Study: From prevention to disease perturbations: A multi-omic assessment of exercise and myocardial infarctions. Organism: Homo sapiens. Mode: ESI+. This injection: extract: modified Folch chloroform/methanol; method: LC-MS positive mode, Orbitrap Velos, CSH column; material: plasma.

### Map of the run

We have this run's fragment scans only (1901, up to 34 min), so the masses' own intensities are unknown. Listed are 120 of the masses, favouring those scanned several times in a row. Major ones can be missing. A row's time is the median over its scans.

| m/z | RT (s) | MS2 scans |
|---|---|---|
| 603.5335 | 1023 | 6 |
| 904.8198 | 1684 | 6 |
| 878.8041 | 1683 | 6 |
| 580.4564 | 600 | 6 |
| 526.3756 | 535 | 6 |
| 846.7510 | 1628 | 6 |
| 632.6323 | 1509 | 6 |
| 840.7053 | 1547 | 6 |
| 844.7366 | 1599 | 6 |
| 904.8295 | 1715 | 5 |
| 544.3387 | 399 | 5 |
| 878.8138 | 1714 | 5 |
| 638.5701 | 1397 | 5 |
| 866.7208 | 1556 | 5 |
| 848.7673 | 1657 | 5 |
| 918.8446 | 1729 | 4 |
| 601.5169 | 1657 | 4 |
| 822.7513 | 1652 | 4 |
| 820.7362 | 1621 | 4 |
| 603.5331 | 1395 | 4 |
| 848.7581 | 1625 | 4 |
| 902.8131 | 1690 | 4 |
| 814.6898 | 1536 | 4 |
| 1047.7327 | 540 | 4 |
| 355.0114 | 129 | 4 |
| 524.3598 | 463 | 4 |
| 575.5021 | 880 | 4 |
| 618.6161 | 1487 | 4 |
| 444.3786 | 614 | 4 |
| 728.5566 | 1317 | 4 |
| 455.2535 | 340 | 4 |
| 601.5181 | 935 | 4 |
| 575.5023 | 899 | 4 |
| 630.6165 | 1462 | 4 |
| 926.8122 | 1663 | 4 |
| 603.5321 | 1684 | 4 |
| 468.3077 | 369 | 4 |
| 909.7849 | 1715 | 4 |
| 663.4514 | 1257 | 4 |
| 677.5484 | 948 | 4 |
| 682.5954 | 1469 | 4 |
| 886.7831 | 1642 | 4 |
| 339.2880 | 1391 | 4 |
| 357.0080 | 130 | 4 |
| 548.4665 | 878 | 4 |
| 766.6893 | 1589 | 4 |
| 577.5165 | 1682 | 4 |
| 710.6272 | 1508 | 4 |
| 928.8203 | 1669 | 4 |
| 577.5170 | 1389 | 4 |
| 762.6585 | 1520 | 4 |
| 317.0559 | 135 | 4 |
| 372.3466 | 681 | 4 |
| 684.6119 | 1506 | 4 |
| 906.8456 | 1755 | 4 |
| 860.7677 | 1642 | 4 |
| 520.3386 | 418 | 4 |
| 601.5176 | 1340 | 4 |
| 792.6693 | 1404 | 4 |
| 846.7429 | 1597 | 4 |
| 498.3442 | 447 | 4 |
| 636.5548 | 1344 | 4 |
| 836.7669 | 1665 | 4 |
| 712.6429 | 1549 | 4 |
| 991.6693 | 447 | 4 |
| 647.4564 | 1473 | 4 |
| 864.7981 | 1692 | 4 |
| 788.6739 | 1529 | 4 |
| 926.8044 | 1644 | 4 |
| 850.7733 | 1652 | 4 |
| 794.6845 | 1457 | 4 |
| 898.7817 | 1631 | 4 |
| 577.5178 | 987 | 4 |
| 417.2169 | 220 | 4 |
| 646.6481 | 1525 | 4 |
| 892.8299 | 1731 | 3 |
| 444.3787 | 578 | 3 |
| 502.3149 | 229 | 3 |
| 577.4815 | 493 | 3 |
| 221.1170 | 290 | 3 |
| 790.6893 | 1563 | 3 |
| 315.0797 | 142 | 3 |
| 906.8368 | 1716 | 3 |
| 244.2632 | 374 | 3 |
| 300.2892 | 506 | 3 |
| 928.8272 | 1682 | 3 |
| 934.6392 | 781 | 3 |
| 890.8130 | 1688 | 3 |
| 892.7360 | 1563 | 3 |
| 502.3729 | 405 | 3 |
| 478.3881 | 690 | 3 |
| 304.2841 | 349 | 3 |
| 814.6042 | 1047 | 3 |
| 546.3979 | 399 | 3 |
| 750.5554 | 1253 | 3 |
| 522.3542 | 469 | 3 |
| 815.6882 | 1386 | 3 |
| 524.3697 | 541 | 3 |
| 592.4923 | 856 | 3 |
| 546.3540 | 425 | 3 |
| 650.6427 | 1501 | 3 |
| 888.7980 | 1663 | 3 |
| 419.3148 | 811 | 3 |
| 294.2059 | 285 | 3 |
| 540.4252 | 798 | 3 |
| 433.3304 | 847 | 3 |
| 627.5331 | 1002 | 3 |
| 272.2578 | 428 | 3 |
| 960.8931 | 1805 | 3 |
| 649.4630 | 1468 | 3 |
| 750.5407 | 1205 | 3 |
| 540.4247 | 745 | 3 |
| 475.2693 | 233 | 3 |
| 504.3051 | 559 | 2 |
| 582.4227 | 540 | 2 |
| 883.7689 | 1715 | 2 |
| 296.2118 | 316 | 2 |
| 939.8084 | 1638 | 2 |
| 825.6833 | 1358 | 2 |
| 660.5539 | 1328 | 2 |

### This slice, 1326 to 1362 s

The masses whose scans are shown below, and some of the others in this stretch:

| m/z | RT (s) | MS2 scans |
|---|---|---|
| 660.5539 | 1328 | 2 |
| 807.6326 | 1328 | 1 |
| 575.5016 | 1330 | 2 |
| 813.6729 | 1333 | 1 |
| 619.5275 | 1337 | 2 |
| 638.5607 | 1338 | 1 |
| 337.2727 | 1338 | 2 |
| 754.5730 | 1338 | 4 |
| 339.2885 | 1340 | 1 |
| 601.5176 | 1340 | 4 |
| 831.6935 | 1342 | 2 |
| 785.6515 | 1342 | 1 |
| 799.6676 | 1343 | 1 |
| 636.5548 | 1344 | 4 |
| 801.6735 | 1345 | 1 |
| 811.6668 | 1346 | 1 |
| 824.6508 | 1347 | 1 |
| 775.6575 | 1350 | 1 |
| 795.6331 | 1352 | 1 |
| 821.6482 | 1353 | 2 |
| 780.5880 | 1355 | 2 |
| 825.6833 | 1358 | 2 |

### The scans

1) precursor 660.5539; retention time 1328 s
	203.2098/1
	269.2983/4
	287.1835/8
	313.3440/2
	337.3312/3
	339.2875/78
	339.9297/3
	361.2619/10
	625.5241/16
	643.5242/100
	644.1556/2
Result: Composition C41H74NO5+; not identified further. A better scan would help confirm this.

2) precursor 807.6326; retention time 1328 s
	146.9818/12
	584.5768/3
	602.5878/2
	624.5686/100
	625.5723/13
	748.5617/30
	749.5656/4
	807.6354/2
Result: Tentatively the lipid SM 40:2;O2 (C45H89N2O6P, [M+Na]+).
Assigned peaks:
- m/z 146.9818 C2H5NaO4P+
- m/z 748.5617 C42H80NNaO6P+ (C3H9N lost)
- m/z 807.6354 C45H89N2NaO6P+ precursor

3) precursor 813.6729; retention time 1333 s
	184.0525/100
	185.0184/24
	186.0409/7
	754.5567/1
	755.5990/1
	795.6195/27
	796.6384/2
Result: Tentatively the lipid SM 42:3;O2 (C47H91N2O6P, [M+H]+). What was isolated is the M+2 isotope of that ion.

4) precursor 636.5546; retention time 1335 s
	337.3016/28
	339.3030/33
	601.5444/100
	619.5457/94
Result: Tentative composition C39H74NO5+. A better scan would help confirm this.
Assigned peaks:
- m/z 339.3030 C25H39+
- m/z 601.5444 C39H71NO3+•

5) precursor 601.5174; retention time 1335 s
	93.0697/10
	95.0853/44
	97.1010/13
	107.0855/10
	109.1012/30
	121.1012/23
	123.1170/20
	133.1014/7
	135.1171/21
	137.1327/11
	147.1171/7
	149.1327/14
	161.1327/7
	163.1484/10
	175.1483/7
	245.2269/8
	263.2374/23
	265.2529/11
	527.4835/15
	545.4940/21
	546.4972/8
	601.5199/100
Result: Tentative composition C39H69O4+.
Assigned peaks:
- m/z 93.0697 C7H9+
- m/z 95.0853 C7H11+
- m/z 97.1010 C7H13+
- m/z 107.0855 C8H11+
- m/z 109.1012 C8H13+
- m/z 121.1012 C9H13+
- m/z 123.1170 C9H15+
- m/z 133.1014 C10H13+
- m/z 135.1171 C10H15+
- m/z 137.1327 C10H17+
- m/z 147.1171 C11H15+
- m/z 149.1327 C11H17+
- m/z 161.1327 C12H17+
- m/z 163.1484 C12H19+
- m/z 175.1483 C13H19+
- m/z 245.2269 C18H29+
- m/z 263.2374 C18H31O+
- m/z 265.2529 C18H33O+
- m/z 527.4835 C36H63O2+ (C3H6O2 lost)
- m/z 545.4940 C36H65O3+ (C3H4O lost)
- m/z 601.5199 C39H69O4+ precursor

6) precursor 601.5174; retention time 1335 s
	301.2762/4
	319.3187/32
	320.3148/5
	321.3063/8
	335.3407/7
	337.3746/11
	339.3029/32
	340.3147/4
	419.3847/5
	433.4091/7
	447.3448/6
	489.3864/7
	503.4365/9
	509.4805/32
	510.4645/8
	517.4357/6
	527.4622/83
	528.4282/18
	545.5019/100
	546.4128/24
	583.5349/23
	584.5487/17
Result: Tentative composition C39H69O4+. A better scan would help confirm this. Much of the strong signal is not assigned to this ion.

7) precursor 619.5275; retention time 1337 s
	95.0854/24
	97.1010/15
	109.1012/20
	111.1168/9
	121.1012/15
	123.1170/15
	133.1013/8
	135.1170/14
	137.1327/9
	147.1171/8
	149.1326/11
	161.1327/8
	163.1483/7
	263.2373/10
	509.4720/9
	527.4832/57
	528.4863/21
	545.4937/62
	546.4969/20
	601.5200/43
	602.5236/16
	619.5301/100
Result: Likely formula C39H70O5 ([M+H]+, ion C39H71O5+).
Assigned peaks:
- m/z 95.0854 C7H11+
- m/z 97.1010 C7H13+
- m/z 109.1012 C8H13+
- m/z 111.1168 C8H15+
- m/z 121.1012 C9H13+
- m/z 123.1170 C9H15+
- m/z 133.1013 C10H13+
- m/z 135.1170 C10H15+
- m/z 137.1327 C10H17+
- m/z 147.1171 C11H15+
- m/z 149.1326 C11H17+
- m/z 161.1327 C12H17+
- m/z 163.1483 C12H19+
- m/z 263.2373 C18H31O+
- m/z 509.4720 C36H61O+
- m/z 527.4832 C36H63O2+ (C3H8O3 lost)
- m/z 545.4937 C36H65O3+ (C3H6O2 lost)
- m/z 601.5200 C39H69O4+ (H2O lost)
- m/z 619.5301 C39H71O5+ precursor

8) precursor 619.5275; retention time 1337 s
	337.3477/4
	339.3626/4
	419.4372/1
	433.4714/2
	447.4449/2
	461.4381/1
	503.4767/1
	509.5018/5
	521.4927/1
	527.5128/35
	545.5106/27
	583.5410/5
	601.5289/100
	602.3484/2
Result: Composition C39H71O5+; not identified further. A better scan would help confirm this. Much of the strong signal is not assigned to this ion.

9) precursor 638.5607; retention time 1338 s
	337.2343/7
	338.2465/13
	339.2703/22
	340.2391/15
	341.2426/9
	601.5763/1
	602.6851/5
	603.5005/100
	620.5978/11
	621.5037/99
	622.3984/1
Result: Tentative composition C39H74NO5+. What was isolated is the M+2 isotope of that ion.

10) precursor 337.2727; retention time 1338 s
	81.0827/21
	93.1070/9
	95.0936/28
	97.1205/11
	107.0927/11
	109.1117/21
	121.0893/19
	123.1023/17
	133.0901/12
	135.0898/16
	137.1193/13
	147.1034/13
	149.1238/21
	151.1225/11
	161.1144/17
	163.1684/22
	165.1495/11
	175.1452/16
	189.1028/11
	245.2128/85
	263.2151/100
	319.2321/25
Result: Composition C21H37O3+; not identified further. A better scan would help confirm this. Much of the strong signal is not assigned to this ion.

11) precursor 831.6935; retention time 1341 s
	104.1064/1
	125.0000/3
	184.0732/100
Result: Likely formula C47H95N2O7P ([M+H]+, ion C47H96N2O7P+).
Assigned peaks:
- m/z 184.0732 C5H15NO4P+

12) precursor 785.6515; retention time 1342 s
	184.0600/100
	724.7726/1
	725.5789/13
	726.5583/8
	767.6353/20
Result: Tentative composition C45H90N2O6P+.

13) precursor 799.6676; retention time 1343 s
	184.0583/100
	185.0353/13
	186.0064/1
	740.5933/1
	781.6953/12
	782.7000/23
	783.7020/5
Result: Tentative composition C46H92N2O6P+. A better scan would help confirm this. Much of the strong signal is not assigned to this ion.

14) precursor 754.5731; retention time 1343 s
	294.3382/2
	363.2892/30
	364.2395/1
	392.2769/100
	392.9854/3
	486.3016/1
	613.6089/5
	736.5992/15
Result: Tentative composition C43H81NO7P+. A better scan would help confirm this.

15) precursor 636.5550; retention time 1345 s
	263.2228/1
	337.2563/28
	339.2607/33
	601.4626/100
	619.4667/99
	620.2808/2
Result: Composition C39H74NO5+; not identified further. A better scan would help confirm this. Much of the strong signal is not assigned to this ion.

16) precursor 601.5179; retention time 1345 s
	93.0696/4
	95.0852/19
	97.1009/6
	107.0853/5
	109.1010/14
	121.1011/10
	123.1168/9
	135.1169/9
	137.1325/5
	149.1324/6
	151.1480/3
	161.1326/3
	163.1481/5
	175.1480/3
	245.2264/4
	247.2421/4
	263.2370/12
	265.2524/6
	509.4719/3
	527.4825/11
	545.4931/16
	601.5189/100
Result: Comes out with scan 7, and the two masses fit one molecule, C39H70O5, as [M+H]+ there and [M+H-H2O]+ here. That would make the ion C39H69O4+.
Assigned peaks:
- m/z 93.0696 C7H9+
- m/z 95.0852 C7H11+
- m/z 97.1009 C7H13+
- m/z 107.0853 C8H11+
- m/z 109.1010 C8H13+
- m/z 121.1011 C9H13+
- m/z 123.1168 C9H15+
- m/z 135.1169 C10H15+
- m/z 137.1325 C10H17+
- m/z 149.1324 C11H17+
- m/z 151.1480 C11H19+
- m/z 161.1326 C12H17+
- m/z 163.1481 C12H19+
- m/z 175.1480 C13H19+
- m/z 245.2264 C18H29+
- m/z 247.2421 C18H31+
- m/z 263.2370 C18H31O+
- m/z 265.2524 C18H33O+
- m/z 509.4719 C36H61O+ (C3H8O3 lost)
- m/z 527.4825 C36H63O2+ (C3H6O2 lost)
- m/z 545.4931 C36H65O3+ (C3H4O lost)
- m/z 601.5189 C39H69O4+ precursor

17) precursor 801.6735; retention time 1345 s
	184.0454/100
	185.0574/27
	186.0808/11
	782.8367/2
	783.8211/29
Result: Tentative composition C46H92N2O6P+. What was isolated is the M+2 isotope of that ion.

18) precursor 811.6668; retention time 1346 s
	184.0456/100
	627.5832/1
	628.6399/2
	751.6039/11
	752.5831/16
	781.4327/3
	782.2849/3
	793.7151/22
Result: Tentative composition C47H92N2O6P+. A better scan would help confirm this. Much of the strong signal is not assigned to this ion.

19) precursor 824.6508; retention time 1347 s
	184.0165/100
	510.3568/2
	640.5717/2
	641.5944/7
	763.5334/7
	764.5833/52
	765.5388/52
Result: Tentative composition C48H91NO7P+. A better scan would help confirm this. Much of the strong signal is not assigned to this ion.

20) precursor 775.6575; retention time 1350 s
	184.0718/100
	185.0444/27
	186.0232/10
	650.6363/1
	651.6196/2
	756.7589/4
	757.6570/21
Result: Tentative composition C44H90N2O6P+. What was isolated is the M+2 isotope of that ion.

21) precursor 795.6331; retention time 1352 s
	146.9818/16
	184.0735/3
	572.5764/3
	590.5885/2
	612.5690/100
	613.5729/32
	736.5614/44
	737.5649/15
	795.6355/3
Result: Likely formula C44H89N2O6P ([M+Na]+, ion C44H89N2NaO6P+). Likely class: Sphingolipids.
Assigned peaks:
- m/z 146.9818 C2H5NaO4P+
- m/z 736.5614 C41H80NNaO6P+ (C3H9N lost)
- m/z 795.6355 C44H89N2NaO6P+ precursor

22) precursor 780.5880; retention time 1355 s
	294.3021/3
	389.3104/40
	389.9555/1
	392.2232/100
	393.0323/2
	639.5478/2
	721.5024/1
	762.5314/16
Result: Tentative composition C45H83NO7P+. Likely class: Glycerophospholipids.
Assigned peaks:
- m/z 392.2232 C25H30NO3+

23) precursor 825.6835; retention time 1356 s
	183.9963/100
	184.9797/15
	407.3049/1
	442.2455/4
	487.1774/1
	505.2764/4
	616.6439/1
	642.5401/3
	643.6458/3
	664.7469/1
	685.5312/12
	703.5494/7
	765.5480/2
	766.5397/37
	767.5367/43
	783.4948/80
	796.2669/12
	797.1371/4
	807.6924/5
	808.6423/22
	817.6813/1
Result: Composition C48H94N2O6P+; not identified further. A better scan would help confirm this.

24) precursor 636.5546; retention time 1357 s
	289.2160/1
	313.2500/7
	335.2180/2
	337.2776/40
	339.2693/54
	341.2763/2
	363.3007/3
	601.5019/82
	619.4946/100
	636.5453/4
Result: Tentative composition C39H74NO5+.

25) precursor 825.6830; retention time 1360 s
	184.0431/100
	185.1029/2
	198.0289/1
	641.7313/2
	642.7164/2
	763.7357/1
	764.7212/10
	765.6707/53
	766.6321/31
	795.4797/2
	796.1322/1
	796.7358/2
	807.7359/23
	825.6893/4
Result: Probably SM 43:3;O2, C48H93N2O6P, as [M+H]+. A better scan would help confirm this.
Assigned peaks:
- m/z 766.6321 C45H87N2O5P+•
- m/z 825.6893 C48H94N2O6P+ precursor

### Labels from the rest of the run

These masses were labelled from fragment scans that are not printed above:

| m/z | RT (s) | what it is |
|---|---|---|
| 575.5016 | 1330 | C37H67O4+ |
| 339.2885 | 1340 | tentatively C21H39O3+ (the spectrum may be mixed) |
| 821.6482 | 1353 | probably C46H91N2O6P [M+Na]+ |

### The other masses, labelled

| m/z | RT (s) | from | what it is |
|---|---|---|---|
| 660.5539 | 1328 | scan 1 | probably C41H74NO5+ |
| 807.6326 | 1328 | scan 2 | tentatively SM 40:2;O2, C45H89N2O6P [M+Na]+ |
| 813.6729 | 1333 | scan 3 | perhaps an isotope peak of C47H92N2O6P+ |
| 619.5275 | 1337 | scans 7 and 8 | probably C39H70O5 [M+H]+ |
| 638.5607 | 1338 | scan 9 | perhaps an isotope peak of C39H74NO5+ |
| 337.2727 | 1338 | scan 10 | probably C21H37O3+ (the spectrum may be mixed) |
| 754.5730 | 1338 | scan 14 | tentatively C43H81NO7P+ |
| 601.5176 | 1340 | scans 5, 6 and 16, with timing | probably [M+H-H2O]+ of the molecule that gives 619.5275 (C39H70O5) |
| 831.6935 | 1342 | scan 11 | probably C47H95N2O7P [M+H]+ |
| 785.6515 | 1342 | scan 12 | tentatively C45H90N2O6P+ |
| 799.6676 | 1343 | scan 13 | tentatively C46H92N2O6P+ (the spectrum may be mixed) |
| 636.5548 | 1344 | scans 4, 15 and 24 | tentatively C39H74NO5+ |
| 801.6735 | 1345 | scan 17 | perhaps an isotope peak of C46H92N2O6P+ |
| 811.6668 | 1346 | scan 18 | tentatively C47H92N2O6P+ (the spectrum may be mixed) |
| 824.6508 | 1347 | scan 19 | tentatively C48H91NO7P+ (the spectrum may be mixed) |
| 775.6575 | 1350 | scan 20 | perhaps an isotope peak of C44H90N2O6P+ |
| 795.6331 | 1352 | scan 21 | probably C44H89N2O6P [M+Na]+ |
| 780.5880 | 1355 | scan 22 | tentatively C45H83NO7P+ |
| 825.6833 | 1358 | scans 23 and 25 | likely SM 43:3;O2, C48H93N2O6P [M+H]+ |

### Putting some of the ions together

- At 1337 s, 2 masses probably come from one molecule, C39H70O5: 619.5275 [M+H]+ and 601.5176 [M+H-H2O]+.